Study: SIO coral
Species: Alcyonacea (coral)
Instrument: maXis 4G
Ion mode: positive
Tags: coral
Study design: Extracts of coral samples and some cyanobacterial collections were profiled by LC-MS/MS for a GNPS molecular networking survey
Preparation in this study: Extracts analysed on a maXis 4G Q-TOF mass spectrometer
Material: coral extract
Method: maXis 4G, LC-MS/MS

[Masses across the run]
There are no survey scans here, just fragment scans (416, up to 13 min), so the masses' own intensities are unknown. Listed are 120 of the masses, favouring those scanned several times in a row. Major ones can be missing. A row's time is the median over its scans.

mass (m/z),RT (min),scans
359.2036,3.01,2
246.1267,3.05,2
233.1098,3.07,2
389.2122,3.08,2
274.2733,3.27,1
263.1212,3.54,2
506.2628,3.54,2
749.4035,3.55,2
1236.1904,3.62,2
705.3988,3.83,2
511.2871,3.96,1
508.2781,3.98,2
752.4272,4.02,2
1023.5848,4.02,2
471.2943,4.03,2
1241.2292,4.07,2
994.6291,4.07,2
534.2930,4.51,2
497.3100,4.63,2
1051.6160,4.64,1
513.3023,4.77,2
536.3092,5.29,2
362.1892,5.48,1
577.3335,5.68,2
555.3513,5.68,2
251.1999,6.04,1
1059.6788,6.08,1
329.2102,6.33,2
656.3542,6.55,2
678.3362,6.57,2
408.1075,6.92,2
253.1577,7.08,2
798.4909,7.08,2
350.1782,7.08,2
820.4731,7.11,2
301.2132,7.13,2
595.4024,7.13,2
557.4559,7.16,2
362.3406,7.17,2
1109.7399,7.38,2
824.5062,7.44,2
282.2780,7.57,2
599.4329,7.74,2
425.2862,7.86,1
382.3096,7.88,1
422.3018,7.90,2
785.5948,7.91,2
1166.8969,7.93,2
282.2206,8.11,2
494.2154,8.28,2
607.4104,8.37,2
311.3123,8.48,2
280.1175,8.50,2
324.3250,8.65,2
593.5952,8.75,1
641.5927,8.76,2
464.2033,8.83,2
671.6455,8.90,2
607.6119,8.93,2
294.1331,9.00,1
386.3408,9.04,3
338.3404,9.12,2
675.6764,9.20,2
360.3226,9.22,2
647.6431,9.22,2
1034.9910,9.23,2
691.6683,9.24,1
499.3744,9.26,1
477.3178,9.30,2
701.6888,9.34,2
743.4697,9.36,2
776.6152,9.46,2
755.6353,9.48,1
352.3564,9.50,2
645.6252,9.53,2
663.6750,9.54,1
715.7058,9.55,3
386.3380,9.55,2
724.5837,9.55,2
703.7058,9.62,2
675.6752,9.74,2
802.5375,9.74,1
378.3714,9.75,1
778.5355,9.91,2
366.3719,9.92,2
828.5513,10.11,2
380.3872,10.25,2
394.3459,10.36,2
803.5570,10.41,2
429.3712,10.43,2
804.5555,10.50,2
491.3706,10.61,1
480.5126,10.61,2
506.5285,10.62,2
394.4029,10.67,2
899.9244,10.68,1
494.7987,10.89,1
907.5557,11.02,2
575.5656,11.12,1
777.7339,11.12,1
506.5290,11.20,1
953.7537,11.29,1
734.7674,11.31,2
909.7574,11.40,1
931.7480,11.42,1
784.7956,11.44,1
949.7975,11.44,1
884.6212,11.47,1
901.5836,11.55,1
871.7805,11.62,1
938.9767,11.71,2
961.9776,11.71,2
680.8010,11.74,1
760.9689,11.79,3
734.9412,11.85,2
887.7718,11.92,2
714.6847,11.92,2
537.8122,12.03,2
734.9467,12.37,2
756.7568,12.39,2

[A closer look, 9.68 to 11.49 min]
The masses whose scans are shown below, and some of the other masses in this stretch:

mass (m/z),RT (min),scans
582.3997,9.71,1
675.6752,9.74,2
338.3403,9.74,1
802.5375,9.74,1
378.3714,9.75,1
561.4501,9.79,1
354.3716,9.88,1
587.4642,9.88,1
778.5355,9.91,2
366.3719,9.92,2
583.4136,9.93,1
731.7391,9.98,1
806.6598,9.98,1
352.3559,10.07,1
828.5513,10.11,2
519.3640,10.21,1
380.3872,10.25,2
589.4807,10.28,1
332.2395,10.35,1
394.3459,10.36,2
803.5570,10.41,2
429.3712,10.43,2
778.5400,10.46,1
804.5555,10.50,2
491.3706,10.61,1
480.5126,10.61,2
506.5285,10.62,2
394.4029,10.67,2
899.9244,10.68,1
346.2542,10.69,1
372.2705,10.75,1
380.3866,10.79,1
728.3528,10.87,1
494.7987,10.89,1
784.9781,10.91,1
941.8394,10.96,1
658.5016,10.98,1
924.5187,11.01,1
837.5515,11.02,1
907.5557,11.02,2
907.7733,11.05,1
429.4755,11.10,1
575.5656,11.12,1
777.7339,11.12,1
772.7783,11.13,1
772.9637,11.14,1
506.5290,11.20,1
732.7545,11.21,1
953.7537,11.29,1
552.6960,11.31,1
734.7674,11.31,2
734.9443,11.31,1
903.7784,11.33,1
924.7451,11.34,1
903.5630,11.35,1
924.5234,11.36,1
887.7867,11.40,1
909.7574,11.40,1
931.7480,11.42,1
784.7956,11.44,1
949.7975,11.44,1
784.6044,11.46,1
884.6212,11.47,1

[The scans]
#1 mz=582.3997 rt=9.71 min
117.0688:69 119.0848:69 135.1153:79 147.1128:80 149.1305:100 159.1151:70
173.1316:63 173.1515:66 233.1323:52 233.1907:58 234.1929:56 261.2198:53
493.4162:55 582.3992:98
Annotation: Tentative composition C32H56NO8+.

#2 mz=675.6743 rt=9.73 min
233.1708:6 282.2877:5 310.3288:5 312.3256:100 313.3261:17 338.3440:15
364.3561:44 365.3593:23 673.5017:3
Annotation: Ranked ion formulas (unconfirmed): C44H87N2O2+, score 0.24.

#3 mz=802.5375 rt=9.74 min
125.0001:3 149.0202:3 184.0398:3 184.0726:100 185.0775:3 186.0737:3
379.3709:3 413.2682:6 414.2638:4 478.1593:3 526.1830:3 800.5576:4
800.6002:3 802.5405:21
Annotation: [M+H]+ of PC 38:8, C46H76NO8P (rule-based lipid annotation).
Peak formulas, by exact mass:
  802.5405: C46H77NO8P+ (precursor)
  414.2638: C25H36NO4+
  413.2682: C26H37O4+
  184.0726: C5H15NO4P+

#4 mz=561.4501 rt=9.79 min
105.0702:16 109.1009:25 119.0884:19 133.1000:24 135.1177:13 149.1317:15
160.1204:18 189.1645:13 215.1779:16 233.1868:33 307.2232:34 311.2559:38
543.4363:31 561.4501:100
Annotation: Ion C35H61O5+, likely [M+H]+ of C35H60O5; structure open.

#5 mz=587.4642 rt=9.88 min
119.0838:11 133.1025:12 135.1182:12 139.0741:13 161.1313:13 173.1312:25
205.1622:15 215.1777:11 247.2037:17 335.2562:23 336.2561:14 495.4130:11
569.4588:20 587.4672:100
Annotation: Tentative composition C37H63O5+.

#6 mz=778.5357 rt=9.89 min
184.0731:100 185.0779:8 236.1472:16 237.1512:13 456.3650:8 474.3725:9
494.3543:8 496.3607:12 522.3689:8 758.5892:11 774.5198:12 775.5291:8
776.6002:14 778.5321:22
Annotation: Fragments are those of a phosphatidylcholine. Mass fits PC 36:6, C44H76NO8P, as [M+H]+.
Peak formulas, by exact mass:
  778.5321: C44H77NO8P+ (precursor)
  522.3689: C30H53NO4P+
  456.3650: C26H50NO5+
  237.1512: C17H19N+•
  236.1472: C10H22NO5+
  184.0731: C5H15NO4P+

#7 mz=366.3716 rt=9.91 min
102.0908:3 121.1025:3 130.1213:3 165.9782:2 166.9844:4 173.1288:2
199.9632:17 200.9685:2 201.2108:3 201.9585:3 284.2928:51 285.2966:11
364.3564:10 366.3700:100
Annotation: Ion C24H48NO+, likely [M+H]+ of C24H47NO; structure open.
Structure candidates for C24H47NO [M+H]+, most likely first:
  47% N-cyclohexyloctadecanamide, CCCCCCCCCCCCCCCCCC(=O)NC1CCCCC1
  53% something else
Peak formulas, by exact mass:
  366.3700: C24H48NO+ (precursor)
  284.2928: C18H38NO+
  130.1213: C7H16NO+
  102.0908: C5H12NO+

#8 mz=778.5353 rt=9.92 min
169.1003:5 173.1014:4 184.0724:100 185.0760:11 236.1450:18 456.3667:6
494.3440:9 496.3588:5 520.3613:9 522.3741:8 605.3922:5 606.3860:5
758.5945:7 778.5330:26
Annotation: Level 3: PC 36:6 | C44H76NO8P | [M+H]+.
Peak formulas, by exact mass:
  778.5330: C44H77NO8P+ (precursor)
  605.3922: C35H58O6P+
  456.3667: C26H50NO5+
  184.0724: C5H15NO4P+
  169.1003: C13H13+

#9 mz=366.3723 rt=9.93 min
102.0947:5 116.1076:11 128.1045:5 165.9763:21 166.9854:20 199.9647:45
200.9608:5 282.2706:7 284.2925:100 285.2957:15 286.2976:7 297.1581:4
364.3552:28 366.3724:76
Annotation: Tentative composition C24H48NO+. The call may need more than this one scan.

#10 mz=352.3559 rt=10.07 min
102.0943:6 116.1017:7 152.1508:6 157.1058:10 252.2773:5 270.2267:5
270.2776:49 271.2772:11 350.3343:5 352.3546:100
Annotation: Ranked ion formulas (unconfirmed): C23H46NO+, score 0.22.

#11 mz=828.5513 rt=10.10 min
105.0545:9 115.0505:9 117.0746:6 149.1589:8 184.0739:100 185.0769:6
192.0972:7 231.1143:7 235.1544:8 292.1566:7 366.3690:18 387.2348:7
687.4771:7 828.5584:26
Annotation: [M+H]+ of PC 40:9, C48H78NO8P (rule-based lipid annotation).
Peak formulas, by exact mass:
  828.5584: C48H79NO8P+ (precursor)
  235.1544: C11H23O5+
  231.1143: C11H20O3P+
  105.0545: C4H9O3+

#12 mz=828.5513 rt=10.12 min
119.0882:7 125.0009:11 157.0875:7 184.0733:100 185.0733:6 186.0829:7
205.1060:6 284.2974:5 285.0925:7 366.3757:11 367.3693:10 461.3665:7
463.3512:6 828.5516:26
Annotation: Fragments are those of a phosphatidylcholine. Mass fits PC 40:9, C48H78NO8P, as [M+H]+.
Peak formulas, by exact mass:
  828.5516: C48H79NO8P+ (precursor)
  463.3512: C25H52O5P+
  205.1060: C9H17O5+
  184.0733: C5H15NO4P+

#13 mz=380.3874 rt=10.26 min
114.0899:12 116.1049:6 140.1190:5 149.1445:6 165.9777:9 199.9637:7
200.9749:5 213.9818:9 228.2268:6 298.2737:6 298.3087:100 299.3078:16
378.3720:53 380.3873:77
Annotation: Ranked ion formulas (unconfirmed): C25H50NO+, score 0.48.

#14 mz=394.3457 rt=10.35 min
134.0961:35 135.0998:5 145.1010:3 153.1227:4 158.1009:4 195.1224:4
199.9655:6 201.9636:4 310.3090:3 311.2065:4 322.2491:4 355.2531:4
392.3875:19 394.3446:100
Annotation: Likely DODPA, CC(C)(C)CC(C)(C)c1ccc(Nc2ccc(C(C)(C)CC(C)(C)C)cc2)cc1 (C28H43N, [M+H]+).

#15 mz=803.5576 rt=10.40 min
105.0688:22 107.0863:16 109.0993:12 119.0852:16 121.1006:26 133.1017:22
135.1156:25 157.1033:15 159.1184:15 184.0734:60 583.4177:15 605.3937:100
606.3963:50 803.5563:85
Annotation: By mass alone: 135.1156 C10H15+, 121.1006 C9H13+, 119.0852 C9H11+, 105.0688 C8H9+.

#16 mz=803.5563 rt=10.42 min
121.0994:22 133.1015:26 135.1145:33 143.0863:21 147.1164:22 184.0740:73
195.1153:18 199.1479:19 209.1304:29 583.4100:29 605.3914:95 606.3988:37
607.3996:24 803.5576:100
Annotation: By mass alone: 147.1164 C11H15+, 133.1015 C10H13+.

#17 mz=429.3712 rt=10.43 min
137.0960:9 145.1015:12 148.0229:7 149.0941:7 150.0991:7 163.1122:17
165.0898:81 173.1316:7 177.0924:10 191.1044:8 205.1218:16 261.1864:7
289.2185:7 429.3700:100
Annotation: Ion formula C29H49O2+; adduct and structure open.
Peak formulas, by exact mass:
  429.3700: C29H49O2+ (precursor)
  205.1218: C13H17O2+
  173.1316: C13H17+
  165.0898: C10H13O2+
  163.1122: C11H15O+
  145.1015: C11H13+
  137.0960: C9H13O+

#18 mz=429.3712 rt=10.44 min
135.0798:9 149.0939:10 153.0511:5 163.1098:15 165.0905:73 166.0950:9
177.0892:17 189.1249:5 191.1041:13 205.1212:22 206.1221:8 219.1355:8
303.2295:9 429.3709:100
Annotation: Ion formula C29H49O2+; adduct and structure open.
Peak formulas, by exact mass:
  429.3709: C29H49O2+ (precursor)
  303.2295: C20H31O2+
  205.1212: C13H17O2+
  165.0905: C10H13O2+
  135.0798: C9H11O+

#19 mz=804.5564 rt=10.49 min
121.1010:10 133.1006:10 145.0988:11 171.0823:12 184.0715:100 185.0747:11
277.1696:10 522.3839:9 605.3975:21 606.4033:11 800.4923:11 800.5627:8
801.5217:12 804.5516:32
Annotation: phosphatidylcholine; PC 38:7; C46H78NO8P; [M+H]+.
Peak formulas, by exact mass:
  804.5516: C46H79NO8P+ (precursor)
  606.4033: C35H59O6P+•
  605.3975: C35H58O6P+
  133.1006: C10H13+
  121.1010: C9H13+

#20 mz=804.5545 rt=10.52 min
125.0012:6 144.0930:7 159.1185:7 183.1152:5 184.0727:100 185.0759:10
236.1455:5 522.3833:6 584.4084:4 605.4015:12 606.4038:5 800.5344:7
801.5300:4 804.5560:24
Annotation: phosphatidylcholine; PC 38:7; C46H78NO8P; [M+H]+.
Peak formulas, by exact mass:
  804.5560: C46H79NO8P+ (precursor)
  584.4084: C32H59NO6P+
  184.0727: C5H15NO4P+

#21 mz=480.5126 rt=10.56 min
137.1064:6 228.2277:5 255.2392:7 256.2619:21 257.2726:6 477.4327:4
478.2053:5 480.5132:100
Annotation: Tentative composition C32H66NO+.

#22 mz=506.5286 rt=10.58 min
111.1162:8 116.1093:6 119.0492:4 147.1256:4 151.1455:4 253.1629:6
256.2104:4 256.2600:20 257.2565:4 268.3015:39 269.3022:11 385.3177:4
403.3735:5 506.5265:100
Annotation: Ion formula C34H68NO+; adduct and structure open. This scan alone may not settle the call.

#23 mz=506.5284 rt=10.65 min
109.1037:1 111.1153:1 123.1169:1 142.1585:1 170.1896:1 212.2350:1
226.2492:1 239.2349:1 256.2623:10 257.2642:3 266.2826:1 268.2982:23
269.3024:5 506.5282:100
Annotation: Ion formula C34H68NO+; adduct and structure open. Likely class: Fatty Acyls.
Peak formulas, by exact mass:
  506.5282: C34H68NO+ (precursor)
  268.2982: C18H38N+
  256.2623: C16H34NO+
  239.2349: C16H31O+
  170.1896: C11H24N+
  142.1585: C9H20N+

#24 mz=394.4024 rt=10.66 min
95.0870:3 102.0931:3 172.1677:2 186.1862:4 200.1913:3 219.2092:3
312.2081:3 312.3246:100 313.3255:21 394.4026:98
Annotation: Ranked ion formulas (unconfirmed): C26H52NO+, score 0.33.

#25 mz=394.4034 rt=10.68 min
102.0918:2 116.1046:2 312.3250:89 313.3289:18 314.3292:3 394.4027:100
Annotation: Ranked ion formulas (unconfirmed): C26H52NO+, score 0.52. If right, neutral C26H51NO, [M+H]+.

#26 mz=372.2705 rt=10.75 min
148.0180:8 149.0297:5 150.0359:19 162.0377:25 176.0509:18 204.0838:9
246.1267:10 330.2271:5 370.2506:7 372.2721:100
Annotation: Tentative composition C24H38NS+.

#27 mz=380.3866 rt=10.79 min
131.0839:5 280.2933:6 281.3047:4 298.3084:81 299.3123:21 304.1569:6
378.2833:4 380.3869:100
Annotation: Ion C25H50NO+, likely [M+H]+ of C25H49NO; structure open.
Peak formulas, by exact mass:
  380.3869: C25H50NO+ (precursor)
  298.3084: C19H40NO+

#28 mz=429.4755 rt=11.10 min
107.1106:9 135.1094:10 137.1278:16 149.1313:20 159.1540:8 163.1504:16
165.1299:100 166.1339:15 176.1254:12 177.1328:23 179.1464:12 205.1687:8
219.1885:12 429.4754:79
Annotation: By mass alone: 149.1313 C11H17+.

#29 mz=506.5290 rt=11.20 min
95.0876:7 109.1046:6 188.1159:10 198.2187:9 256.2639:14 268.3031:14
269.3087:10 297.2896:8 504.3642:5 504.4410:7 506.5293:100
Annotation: Tentatively N-[(Z)-octadec-9-enyl]hexadecanamide, CCCCCCCCC=CCCCCCCCCNC(=O)CCCCCCCCCCCCCCC or a related isomer (C34H67NO, [M+H]+).

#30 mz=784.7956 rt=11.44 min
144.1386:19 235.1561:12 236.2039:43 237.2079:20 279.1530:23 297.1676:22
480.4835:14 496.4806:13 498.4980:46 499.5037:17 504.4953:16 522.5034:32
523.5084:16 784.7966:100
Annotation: By mass alone: 144.1386 C8H18NO+.

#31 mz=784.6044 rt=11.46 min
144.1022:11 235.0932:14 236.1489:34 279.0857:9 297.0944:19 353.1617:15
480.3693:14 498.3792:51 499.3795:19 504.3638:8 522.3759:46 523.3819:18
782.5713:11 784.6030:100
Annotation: Lipid: DGTS 38:6 (C48H81NO7, [M+H]+).
Peak formulas, by exact mass:
  784.6030: C48H82NO7+ (precursor)
  522.3759: C30H52NO6+
  498.3792: C28H52NO6+
  480.3693: C28H50NO5+
  353.1617: C21H23NO4+•
  297.0944: C14H17O7+
  279.0857: C14H15O6+
  236.1489: C10H22NO5+
  144.1022: C7H14NO2+

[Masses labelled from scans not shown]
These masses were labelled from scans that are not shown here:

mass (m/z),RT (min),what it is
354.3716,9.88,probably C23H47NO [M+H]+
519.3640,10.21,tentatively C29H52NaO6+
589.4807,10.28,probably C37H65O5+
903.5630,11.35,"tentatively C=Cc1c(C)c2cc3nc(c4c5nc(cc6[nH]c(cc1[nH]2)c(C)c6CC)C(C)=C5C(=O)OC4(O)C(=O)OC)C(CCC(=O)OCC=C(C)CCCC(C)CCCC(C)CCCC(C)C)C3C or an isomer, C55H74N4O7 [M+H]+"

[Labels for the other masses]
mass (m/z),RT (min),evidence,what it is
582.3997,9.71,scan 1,tentatively C32H56NO8+
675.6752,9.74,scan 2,no label
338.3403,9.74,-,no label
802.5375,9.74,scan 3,"PC 38:8, C46H76NO8P [M+H]+"
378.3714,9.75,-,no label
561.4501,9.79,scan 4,probably C35H60O5 [M+H]+
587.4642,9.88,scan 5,tentatively C37H63O5+
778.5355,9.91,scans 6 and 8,"PC 36:6, C44H76NO8P [M+H]+"
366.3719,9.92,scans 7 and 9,probably C24H47NO [M+H]+
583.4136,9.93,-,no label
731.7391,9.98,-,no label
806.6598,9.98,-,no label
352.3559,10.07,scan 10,no label
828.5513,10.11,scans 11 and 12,"PC 40:9, C48H78NO8P [M+H]+"
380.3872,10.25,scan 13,no label
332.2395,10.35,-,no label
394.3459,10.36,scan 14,"likely DODPA, C28H43N [M+H]+, usually a lab contaminant"
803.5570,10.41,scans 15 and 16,no label
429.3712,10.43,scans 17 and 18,C29H49O2+
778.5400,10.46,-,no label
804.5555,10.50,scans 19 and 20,"PC 38:7, C46H78NO8P [M+H]+"
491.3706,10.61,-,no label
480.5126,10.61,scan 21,tentatively C32H66NO+
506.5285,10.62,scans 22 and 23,probably C34H68NO+
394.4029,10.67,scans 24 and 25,no label
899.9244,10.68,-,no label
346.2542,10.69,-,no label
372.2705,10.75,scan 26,tentatively C24H38NS+
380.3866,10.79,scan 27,probably C25H49NO [M+H]+
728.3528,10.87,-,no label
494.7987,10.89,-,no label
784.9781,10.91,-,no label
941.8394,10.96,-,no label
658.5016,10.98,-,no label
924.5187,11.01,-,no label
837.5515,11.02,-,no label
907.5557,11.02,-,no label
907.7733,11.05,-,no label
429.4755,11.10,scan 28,no label
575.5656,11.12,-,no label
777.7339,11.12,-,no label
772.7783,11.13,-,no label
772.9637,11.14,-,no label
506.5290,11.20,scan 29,"tentatively N-[(Z)-octadec-9-enyl]hexadecanamide or an isomer, C34H67NO [M+H]+"
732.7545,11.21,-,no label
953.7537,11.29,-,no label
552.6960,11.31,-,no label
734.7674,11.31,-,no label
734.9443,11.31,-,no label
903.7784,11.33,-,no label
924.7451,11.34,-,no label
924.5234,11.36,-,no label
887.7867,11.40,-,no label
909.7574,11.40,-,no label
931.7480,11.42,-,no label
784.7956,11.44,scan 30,no label
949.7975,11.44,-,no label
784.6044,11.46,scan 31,"DGTS 38:6, C48H81NO7 [M+H]+"
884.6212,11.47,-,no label